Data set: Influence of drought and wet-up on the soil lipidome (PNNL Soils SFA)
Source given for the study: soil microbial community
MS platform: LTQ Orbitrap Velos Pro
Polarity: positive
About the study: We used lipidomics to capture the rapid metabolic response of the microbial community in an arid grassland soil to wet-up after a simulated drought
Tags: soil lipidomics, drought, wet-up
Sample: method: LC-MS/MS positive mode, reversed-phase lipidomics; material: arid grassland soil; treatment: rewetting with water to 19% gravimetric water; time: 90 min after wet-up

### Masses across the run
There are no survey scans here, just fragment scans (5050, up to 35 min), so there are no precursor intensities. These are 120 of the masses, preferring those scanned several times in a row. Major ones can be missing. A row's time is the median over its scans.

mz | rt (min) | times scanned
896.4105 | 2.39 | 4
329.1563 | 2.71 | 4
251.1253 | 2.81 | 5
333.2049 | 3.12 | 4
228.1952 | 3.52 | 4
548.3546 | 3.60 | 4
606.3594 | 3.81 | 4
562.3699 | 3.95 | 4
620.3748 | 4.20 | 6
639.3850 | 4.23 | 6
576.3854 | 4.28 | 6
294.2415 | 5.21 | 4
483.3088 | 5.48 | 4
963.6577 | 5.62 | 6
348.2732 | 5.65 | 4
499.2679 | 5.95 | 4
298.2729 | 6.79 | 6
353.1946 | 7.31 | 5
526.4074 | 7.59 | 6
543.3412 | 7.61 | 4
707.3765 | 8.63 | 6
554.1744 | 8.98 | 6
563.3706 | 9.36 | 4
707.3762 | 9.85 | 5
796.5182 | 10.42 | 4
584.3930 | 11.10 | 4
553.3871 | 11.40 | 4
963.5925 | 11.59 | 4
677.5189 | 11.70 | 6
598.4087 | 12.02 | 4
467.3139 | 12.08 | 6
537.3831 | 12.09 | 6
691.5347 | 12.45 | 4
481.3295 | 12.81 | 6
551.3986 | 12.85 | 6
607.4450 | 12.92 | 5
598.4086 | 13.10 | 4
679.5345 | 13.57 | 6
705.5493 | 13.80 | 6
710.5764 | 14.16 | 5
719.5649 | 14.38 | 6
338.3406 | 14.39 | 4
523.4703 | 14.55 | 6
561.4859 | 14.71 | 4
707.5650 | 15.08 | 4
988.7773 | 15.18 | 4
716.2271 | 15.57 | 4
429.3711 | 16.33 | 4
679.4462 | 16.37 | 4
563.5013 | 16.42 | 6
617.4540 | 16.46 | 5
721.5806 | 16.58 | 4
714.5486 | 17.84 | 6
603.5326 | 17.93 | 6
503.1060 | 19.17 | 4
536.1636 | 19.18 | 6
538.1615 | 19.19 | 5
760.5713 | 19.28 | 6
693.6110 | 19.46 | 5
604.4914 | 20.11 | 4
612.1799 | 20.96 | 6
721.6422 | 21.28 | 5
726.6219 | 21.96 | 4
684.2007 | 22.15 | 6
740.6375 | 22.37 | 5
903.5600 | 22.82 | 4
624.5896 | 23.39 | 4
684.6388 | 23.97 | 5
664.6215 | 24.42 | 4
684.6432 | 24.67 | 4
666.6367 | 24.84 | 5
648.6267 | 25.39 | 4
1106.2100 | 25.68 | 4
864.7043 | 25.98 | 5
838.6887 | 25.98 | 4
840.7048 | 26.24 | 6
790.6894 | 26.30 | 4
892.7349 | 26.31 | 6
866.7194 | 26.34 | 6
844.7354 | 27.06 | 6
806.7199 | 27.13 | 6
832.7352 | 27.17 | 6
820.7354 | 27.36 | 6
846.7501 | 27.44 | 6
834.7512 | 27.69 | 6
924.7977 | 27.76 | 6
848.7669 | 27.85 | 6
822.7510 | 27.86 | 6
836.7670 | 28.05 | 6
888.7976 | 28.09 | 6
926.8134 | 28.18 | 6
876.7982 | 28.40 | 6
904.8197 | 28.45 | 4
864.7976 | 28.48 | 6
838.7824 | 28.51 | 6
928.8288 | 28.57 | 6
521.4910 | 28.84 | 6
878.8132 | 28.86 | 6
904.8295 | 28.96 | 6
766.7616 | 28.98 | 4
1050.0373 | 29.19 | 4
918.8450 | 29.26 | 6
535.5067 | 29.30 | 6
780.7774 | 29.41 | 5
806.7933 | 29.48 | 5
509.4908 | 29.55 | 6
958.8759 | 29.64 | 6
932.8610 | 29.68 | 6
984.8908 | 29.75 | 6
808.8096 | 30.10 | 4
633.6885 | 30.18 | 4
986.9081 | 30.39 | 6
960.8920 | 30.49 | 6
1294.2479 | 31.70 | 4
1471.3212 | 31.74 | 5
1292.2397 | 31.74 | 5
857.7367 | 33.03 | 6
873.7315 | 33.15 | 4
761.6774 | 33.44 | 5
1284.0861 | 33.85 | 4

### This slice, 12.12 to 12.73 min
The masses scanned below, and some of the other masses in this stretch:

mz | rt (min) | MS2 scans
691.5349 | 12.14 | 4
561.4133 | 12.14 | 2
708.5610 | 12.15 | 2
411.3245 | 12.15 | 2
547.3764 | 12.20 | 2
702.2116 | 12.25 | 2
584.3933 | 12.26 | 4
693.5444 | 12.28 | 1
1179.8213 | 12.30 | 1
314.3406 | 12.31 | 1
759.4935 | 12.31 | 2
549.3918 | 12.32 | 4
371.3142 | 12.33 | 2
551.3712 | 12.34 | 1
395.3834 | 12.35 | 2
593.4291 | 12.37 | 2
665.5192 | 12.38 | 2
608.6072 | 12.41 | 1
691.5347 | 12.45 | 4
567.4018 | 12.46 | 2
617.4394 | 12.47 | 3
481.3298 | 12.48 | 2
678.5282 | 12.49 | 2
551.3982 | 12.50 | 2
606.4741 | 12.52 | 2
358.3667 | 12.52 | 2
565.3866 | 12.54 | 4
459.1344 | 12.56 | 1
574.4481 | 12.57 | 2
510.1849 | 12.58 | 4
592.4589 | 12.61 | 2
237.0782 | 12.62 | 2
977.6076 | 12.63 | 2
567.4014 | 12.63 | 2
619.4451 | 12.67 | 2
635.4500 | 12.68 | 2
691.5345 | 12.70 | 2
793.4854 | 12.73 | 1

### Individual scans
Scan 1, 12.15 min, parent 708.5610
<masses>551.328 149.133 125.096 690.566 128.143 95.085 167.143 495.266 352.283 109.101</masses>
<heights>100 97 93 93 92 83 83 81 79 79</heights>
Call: Fragments with one fitting formula: 167.143 C11H19O+, 149.133 C11H17+, 128.143 C8H18N+, 125.096 C8H13O+, 109.101 C8H13+, 95.085 C7H11+. No formula scored well. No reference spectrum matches.

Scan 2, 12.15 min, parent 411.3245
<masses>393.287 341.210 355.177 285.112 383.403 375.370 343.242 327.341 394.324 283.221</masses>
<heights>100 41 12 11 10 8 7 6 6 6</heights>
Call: The ion is C28H43O2+. This ion alone may not settle the call. Much of the strong signal is not assigned to this ion.

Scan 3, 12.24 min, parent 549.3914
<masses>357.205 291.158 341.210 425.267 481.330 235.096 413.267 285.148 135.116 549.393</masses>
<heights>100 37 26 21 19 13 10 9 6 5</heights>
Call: Ion formula probably C36H53O4+. Confidence 0.79.
Annotated peaks: 549.393 C36H53O4+ (precursor) | 481.330 C31H45O4+ (loss of C5H8) | 425.267 C27H37O4+ | 413.267 C26H37O4+ | 357.205 C22H29O4+ | 341.210 C22H29O3+ | 291.158 C17H23O4+ | 285.148 C18H21O3+ | 235.096 C13H15O4+ | 135.116 C10H15+

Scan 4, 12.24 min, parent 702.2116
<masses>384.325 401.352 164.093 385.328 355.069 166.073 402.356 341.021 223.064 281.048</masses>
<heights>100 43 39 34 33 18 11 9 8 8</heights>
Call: Fragments with one fitting formula: 164.093 C7H10N5+. No formula scored well. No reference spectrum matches.

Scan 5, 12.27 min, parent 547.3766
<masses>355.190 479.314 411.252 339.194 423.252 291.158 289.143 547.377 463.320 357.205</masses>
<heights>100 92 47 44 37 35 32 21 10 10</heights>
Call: Ion formula probably C36H51O4+. This ion alone may not settle the call. Confidence 0.74.
Annotated peaks: 547.377 C36H51O4+ (precursor) | 479.314 C31H43O4+ (loss of C5H8) | 463.320 C31H43O3+ (loss of C5H8O) | 423.252 C27H35O4+ | 411.252 C26H35O4+ | 357.205 C22H29O4+ | 355.190 C22H27O4+ | 339.194 C22H27O3+ | 291.158 C17H23O4+ | 289.143 C17H21O4+

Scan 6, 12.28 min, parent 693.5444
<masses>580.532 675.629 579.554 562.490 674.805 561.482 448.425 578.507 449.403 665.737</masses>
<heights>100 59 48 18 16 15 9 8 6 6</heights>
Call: Reads as inorganic or metal-containing ion. Confidence 0.65.

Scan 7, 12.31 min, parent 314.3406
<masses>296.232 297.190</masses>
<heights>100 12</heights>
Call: Ion formula probably C20H44NO+. Much of the strong signal is not assigned to this ion.

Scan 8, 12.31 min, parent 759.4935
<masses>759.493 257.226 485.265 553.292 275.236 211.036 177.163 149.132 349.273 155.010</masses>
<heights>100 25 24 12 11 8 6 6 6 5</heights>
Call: Fragments with one fitting formula: 149.132 C11H17+. Ranked ion formulas (unconfirmed): C44H72O8P+, score 0.36. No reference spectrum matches.

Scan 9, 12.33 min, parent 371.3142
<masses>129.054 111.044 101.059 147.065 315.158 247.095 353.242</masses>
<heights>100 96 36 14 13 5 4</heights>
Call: [M+H]+ of C22H42O4, probably Di(2-ethylhexyl) adipate, CCCCC(CC)COC(=O)CCCCC(=O)OCC(CC)CCCC. Confidence 0.74.
Ranked candidates for C22H42O4 [M+H]+: Di(2-ethylhexyl) adipate, CCCCC(CC)COC(=O)CCCCC(=O)OCC(CC)CCCC (74%) | Dioctyl adipate, CCCCCCCCOC(=O)CCCCC(=O)OCCCCCCCC (7%) | something else (19%)
Annotated peaks: 147.065 C6H11O4+ | 129.054 C6H9O3+ | 111.044 C6H7O2+ | 101.059 C5H9O2+

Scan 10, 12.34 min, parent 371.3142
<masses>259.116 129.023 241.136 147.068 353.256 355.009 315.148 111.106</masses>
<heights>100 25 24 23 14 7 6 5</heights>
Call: The ion is C22H43O4+. This scan alone may not settle the call. Much of the strong signal is not assigned to this ion.

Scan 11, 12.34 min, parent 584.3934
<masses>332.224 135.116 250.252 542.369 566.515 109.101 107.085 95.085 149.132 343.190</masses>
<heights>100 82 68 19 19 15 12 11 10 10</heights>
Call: Fragments with one fitting formula: 149.132 C11H17+, 135.116 C10H15+, 109.101 C8H13+, 107.085 C8H11+, 95.085 C7H11+. No formula scored well. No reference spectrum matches.

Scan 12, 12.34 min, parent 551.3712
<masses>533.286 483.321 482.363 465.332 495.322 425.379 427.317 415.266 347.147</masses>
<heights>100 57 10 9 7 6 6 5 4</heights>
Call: Ion formula probably C35H51O5+. This ion alone may not settle the call. Much of the strong signal is not assigned to this ion.

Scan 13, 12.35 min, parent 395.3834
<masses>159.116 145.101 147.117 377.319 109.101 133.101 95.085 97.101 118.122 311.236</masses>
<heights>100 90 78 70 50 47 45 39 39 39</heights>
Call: Fragments with one fitting formula: 159.116 C12H15+, 147.117 C11H15+, 145.101 C11H13+, 133.101 C10H13+, 118.122 C6H16NO+, 109.101 C8H13+, 97.101 C7H13+, 95.085 C7H11+. No formula scored well. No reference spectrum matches.

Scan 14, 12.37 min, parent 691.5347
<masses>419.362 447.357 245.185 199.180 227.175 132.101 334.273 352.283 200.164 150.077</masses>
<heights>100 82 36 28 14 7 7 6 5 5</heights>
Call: Ion formula probably C39H71N4O6+. Confidence 0.54.
Annotated peaks: 447.357 C27H47N2O3+ | 419.362 C26H47N2O2+ | 352.283 C21H38NO3+ | 334.273 C21H36NO2+ | 245.185 C12H25N2O3+ | 227.175 C12H23N2O2+ | 200.164 C11H22NO2+ | 199.180 C11H23N2O+ | 132.101 C6H14NO2+

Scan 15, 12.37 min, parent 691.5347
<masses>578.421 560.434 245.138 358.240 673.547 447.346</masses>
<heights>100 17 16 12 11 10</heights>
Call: Reads as inorganic or metal-containing ion. This scan alone may not settle the call. Confidence 0.78.

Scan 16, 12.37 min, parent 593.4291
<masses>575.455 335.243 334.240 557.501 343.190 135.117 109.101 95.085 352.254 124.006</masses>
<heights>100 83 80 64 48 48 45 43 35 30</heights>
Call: Fragments with one fitting formula: 135.117 C10H15+, 109.101 C8H13+, 95.085 C7H11+. No formula scored well. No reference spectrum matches.

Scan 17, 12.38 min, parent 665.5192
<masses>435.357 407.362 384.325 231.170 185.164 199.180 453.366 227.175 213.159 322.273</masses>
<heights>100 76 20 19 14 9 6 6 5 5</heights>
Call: Likely formula C37H68N4O6 ([M+H]+, ion C37H69N4O6+). Confidence 0.86.
Annotated peaks: 453.366 C26H49N2O4+ | 435.357 C26H47N2O3+ | 407.362 C25H47N2O2+ | 384.325 C26H42NO+ | 322.273 C20H36NO2+ | 231.170 C11H23N2O3+ | 227.175 C12H23N2O2+ | 213.159 C11H21N2O2+ | 199.180 C11H23N2O+ | 185.164 C10H21N2O+

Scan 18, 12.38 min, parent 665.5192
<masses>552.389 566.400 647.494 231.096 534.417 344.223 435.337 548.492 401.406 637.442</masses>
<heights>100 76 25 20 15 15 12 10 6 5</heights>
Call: Ion formula probably C37H69N4O6+. This scan alone may not settle the call.

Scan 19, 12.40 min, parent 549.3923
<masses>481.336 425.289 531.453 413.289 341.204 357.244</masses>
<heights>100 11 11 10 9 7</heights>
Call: Ion formula probably C36H53O4+. This scan alone may not settle the call.

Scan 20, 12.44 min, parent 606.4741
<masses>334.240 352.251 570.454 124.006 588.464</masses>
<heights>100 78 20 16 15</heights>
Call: Likely formula C33H67NO6S ([M+H]+, ion C33H68NO6S+). Confidence 0.86.
Ranked candidates for C33H67NO6S [M+H]+: CC(C)CCCCCCCCCCCC(O)C(=O)NC(CS(=O)(=O)O)C(O)CCCCCCCCCCCC(C)C (in silico) (7%) | CCCCCCCCCCCCCCC(O)C(=O)NC(CS(=O)(=O)O)C(O)CCCCCCCCCCCCCC (4%) | something else (89%)
Annotated peaks: 588.464 C33H66NO5S+ (loss of H2O) | 570.454 C33H64NO4S+ (loss of 2 H2O) | 352.251 C17H38NO4S+ | 334.240 C17H36NO3S+ | 124.006 C2H6NO3S+

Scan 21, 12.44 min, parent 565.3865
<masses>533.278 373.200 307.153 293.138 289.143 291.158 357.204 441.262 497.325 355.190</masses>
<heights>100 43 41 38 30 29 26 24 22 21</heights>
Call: Likely formula C36H52O5 ([M+H]+, ion C36H53O5+). Confidence 0.77.
Ranked candidates for C36H52O5 [M+H]+: CCC(C)C(=O)C12C(=O)C3=C(OC(C)(C)C4OC34)C(CC=C(C)C)(CC(CC=C(C)C)C1(C)CCC=C(C)C)C2=O (in silico) (10%) | CCC(C)C(=O)C12C(=O)C3(CC=C(C)CCC=C(C)C)CC(C(C4OC4(C)C)C(CC=C(C)C)(C3=O)C1=O)C2(C)C (4%) | something else (86%)
Annotated peaks: 497.325 C31H45O5+ (loss of C5H8) | 441.262 C27H37O5+ | 373.200 C22H29O5+ | 357.204 C22H29O4+ | 355.190 C22H27O4+ | 307.153 C17H23O5+ | 293.138 C16H21O5+ | 291.158 C17H23O4+ | 289.143 C17H21O4+

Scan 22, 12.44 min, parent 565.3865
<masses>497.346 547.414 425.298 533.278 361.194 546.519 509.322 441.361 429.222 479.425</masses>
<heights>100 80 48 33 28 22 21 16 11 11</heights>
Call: Ion formula probably C36H53O5+. This scan alone may not settle the call. Much of the strong signal is not assigned to this ion.

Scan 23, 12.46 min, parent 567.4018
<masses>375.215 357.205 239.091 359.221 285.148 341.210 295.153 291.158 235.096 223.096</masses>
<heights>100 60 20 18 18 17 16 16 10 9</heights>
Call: Likely formula C36H54O5 ([M+H]+, ion C36H55O5+). Confidence 0.90.
Ranked candidates for C36H54O5 [M+H]+: CCC(C)C(=O)C12C(=O)C3(CC=C(C)CCC=C(C)C)CC(CC(C(C)(C)O)C(CC=C(C)C)(C3=O)C1=O)C2(C)C (6%) | CCC(C)C(=O)C1C(=O)C2(CC=C(C)C)OC(=O)C(CC=C(C)CCC=C(C)C)(CC(CC=C(C)C)C1(C)C)C2=O (4%) | something else (90%)
Annotated peaks: 375.215 C22H31O5+ | 359.221 C22H31O4+ | 357.205 C22H29O4+ | 341.210 C22H29O3+ | 295.153 C16H23O5+ | 291.158 C17H23O4+ | 285.148 C18H21O3+ | 239.091 C12H15O5+ | 235.096 C13H15O4+ | 223.096 C12H15O4+

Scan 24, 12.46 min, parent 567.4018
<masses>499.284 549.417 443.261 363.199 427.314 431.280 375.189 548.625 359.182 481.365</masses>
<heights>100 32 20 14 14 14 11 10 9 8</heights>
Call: Ion formula probably C36H55O5+. This scan alone may not settle the call. Much of the strong signal is not assigned to this ion.

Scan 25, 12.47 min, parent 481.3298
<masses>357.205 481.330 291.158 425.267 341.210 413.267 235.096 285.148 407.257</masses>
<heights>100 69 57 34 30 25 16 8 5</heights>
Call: Ion formula probably C31H45O4+. Confidence 0.88.
Annotated peaks: 481.330 C31H45O4+ (precursor) | 425.267 C27H37O4+ (loss of C4H8) | 413.267 C26H37O4+ (loss of C5H8) | 407.257 C27H35O3+ (loss of C4H10O) | 357.205 C22H29O4+ | 341.210 C22H29O3+ | 291.158 C17H23O4+ | 285.148 C18H21O3+ | 235.096 C13H15O4+

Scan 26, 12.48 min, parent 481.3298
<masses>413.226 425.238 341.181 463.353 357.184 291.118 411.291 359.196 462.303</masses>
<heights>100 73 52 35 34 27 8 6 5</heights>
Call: Ion formula probably C31H45O4+. This scan alone may not settle the call. Much of the strong signal is not assigned to this ion.

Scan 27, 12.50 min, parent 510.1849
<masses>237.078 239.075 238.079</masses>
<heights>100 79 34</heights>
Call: Ranked ion formulas (unconfirmed): C26H28N3O8+, score 0.36. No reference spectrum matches.

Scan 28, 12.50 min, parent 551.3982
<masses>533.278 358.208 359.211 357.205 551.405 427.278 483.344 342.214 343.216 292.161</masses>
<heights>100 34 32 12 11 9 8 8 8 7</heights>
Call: Ion formula probably C36H53O4+. The selected precursor is its M+2 isotope peak.

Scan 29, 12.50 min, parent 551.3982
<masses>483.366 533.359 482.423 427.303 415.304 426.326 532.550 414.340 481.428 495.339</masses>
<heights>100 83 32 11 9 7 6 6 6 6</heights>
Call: Ion formula probably C36H53O4+. The selected precursor is its M+2 isotope peak.

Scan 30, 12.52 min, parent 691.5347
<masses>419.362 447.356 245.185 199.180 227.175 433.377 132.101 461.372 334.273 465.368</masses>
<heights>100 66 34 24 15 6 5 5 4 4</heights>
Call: Ion formula probably C39H71N4O6+. Confidence 0.54.
Annotated peaks: 465.368 C27H49N2O4+ | 461.372 C28H49N2O3+ | 447.356 C27H47N2O3+ | 433.377 C27H49N2O2+ | 419.362 C26H47N2O2+ | 334.273 C21H36NO2+ | 245.185 C12H25N2O3+ | 227.175 C12H23N2O2+ | 199.180 C11H23N2O+ | 132.101 C6H14NO2+

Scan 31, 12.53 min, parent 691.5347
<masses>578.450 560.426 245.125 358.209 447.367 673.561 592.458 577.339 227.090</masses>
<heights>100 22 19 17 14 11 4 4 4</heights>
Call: Reads as inorganic or metal-containing ion. This scan alone may not settle the call. Confidence 0.78.

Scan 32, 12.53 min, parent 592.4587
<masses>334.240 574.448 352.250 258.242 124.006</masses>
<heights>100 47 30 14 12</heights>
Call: [M+H]+ of C32H65NO6S; a weak lead is CC(C)CCCCCCCCCCCC(O)C(CS(=O)(=O)O)NC(=O)C(O)CCCCCCCCCCC(C)C or something close to it. Confidence 0.52.
Ranked candidates for C32H65NO6S [M+H]+: CC(C)CCCCCCCCCCCC(O)C(CS(=O)(=O)O)NC(=O)C(O)CCCCCCCCCCC(C)C (40%) | CCCCCCCCCCCCCCC(O)C(CS(=O)(=O)O)NC(=O)C(O)CCCCCCCCCCCCC (10%) | something else (50%)
Annotated peaks: 574.448 C32H64NO5S+ (loss of H2O) | 352.250 C17H38NO4S+ | 334.240 C17H36NO3S+ | 258.242 C15H32NO2+ | 124.006 C2H6NO3S+

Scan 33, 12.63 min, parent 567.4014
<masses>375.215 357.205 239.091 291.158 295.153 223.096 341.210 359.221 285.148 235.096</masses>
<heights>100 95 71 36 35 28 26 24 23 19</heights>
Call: Likely formula C36H54O5 ([M+H]+, ion C36H55O5+). Confidence 0.90. Class: Prenol lipids.
Ranked candidates for C36H54O5 [M+H]+: CCC(C)C(=O)C12C(=O)C3(CC=C(C)CCC=C(C)C)CC(CC(C(C)(C)O)C(CC=C(C)C)(C3=O)C1=O)C2(C)C (6%) | CCC(C)C(=O)C1C(=O)C2(CC=C(C)C)OC(=O)C(CC=C(C)CCC=C(C)C)(CC(CC=C(C)C)C1(C)C)C2=O (4%) | something else (90%)
Annotated peaks: 375.215 C22H31O5+ | 359.221 C22H31O4+ | 357.205 C22H29O4+ | 341.210 C22H29O3+ | 295.153 C16H23O5+ | 291.158 C17H23O4+ | 285.148 C18H21O3+ | 239.091 C12H15O5+ | 235.096 C13H15O4+ | 223.096 C12H15O4+

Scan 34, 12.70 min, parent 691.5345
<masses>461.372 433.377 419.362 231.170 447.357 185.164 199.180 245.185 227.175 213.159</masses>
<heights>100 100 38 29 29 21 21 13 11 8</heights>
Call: Reads as inorganic or metal-containing ion. This scan alone may not settle the call. Confidence 0.76.

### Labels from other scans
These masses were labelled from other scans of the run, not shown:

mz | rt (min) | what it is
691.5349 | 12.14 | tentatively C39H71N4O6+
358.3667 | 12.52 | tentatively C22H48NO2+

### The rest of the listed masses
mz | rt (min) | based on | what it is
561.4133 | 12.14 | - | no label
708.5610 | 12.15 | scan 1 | no label
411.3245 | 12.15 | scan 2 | probably C28H43O2+ (the spectrum may be mixed)
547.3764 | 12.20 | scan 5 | tentatively C36H51O4+
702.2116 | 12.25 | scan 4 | no label
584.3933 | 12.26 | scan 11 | no label
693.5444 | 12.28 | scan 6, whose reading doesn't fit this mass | no label
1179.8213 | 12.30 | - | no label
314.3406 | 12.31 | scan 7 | tentatively C20H44NO+ (the spectrum may be mixed)
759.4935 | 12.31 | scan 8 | no label
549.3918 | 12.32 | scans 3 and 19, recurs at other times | tentatively C36H53O4+ (perhaps background, or a peak's tail)
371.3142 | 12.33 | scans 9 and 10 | likely Di(2-ethylhexyl) adipate, C22H42O4 [M+H]+, usually a lab contaminant
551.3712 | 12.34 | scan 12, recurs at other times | tentatively C35H51O5+ (the spectrum may be mixed) (perhaps background, or a peak's tail)
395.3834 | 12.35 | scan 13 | no label
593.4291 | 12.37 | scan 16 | no label
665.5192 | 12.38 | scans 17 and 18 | probably C37H68N4O6 [M+H]+
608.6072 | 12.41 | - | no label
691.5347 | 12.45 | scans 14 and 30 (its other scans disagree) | tentatively C39H71N4O6+
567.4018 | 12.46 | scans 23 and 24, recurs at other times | probably C36H54O5 [M+H]+ (perhaps background, or a peak's tail)
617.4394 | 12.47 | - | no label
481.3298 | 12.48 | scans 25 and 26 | tentatively C31H45O4+
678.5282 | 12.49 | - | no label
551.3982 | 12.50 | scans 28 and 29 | perhaps an isotope peak of C36H53O4+
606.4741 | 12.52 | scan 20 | probably C33H67NO6S [M+H]+
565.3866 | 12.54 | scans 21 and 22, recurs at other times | probably C36H52O5 [M+H]+ (perhaps background, or a peak's tail)
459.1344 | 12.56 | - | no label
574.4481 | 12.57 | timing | probably [M+H-H2O]+ of the molecule that gives 592.4589 (C32H65NO6S)
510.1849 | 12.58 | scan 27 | no label
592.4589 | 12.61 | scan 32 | tentatively CC(C)CCCCCCCCCCCC(O)C(CS(=O)(=O)O)NC(=O)C(O)CCCCCCCCCCC(C)C or an isomer, C32H65NO6S [M+H]+
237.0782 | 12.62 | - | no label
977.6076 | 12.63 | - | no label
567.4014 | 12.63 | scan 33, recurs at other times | probably C36H54O5 [M+H]+ (perhaps background, or a peak's tail)
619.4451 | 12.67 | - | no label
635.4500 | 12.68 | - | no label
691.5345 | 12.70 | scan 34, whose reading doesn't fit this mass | no label
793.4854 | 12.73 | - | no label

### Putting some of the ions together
- At 12.61 min, 2 masses probably come from one molecule, tentatively CC(C)CCCCCCCCCCCC(O)C(CS(=O)(=O)O)NC(=O)C(O)CCCCCCCCCCC(C)C or an isomer (C32H65NO6S): 592.4589 [M+H]+ and 574.4481 [M+H-H2O]+.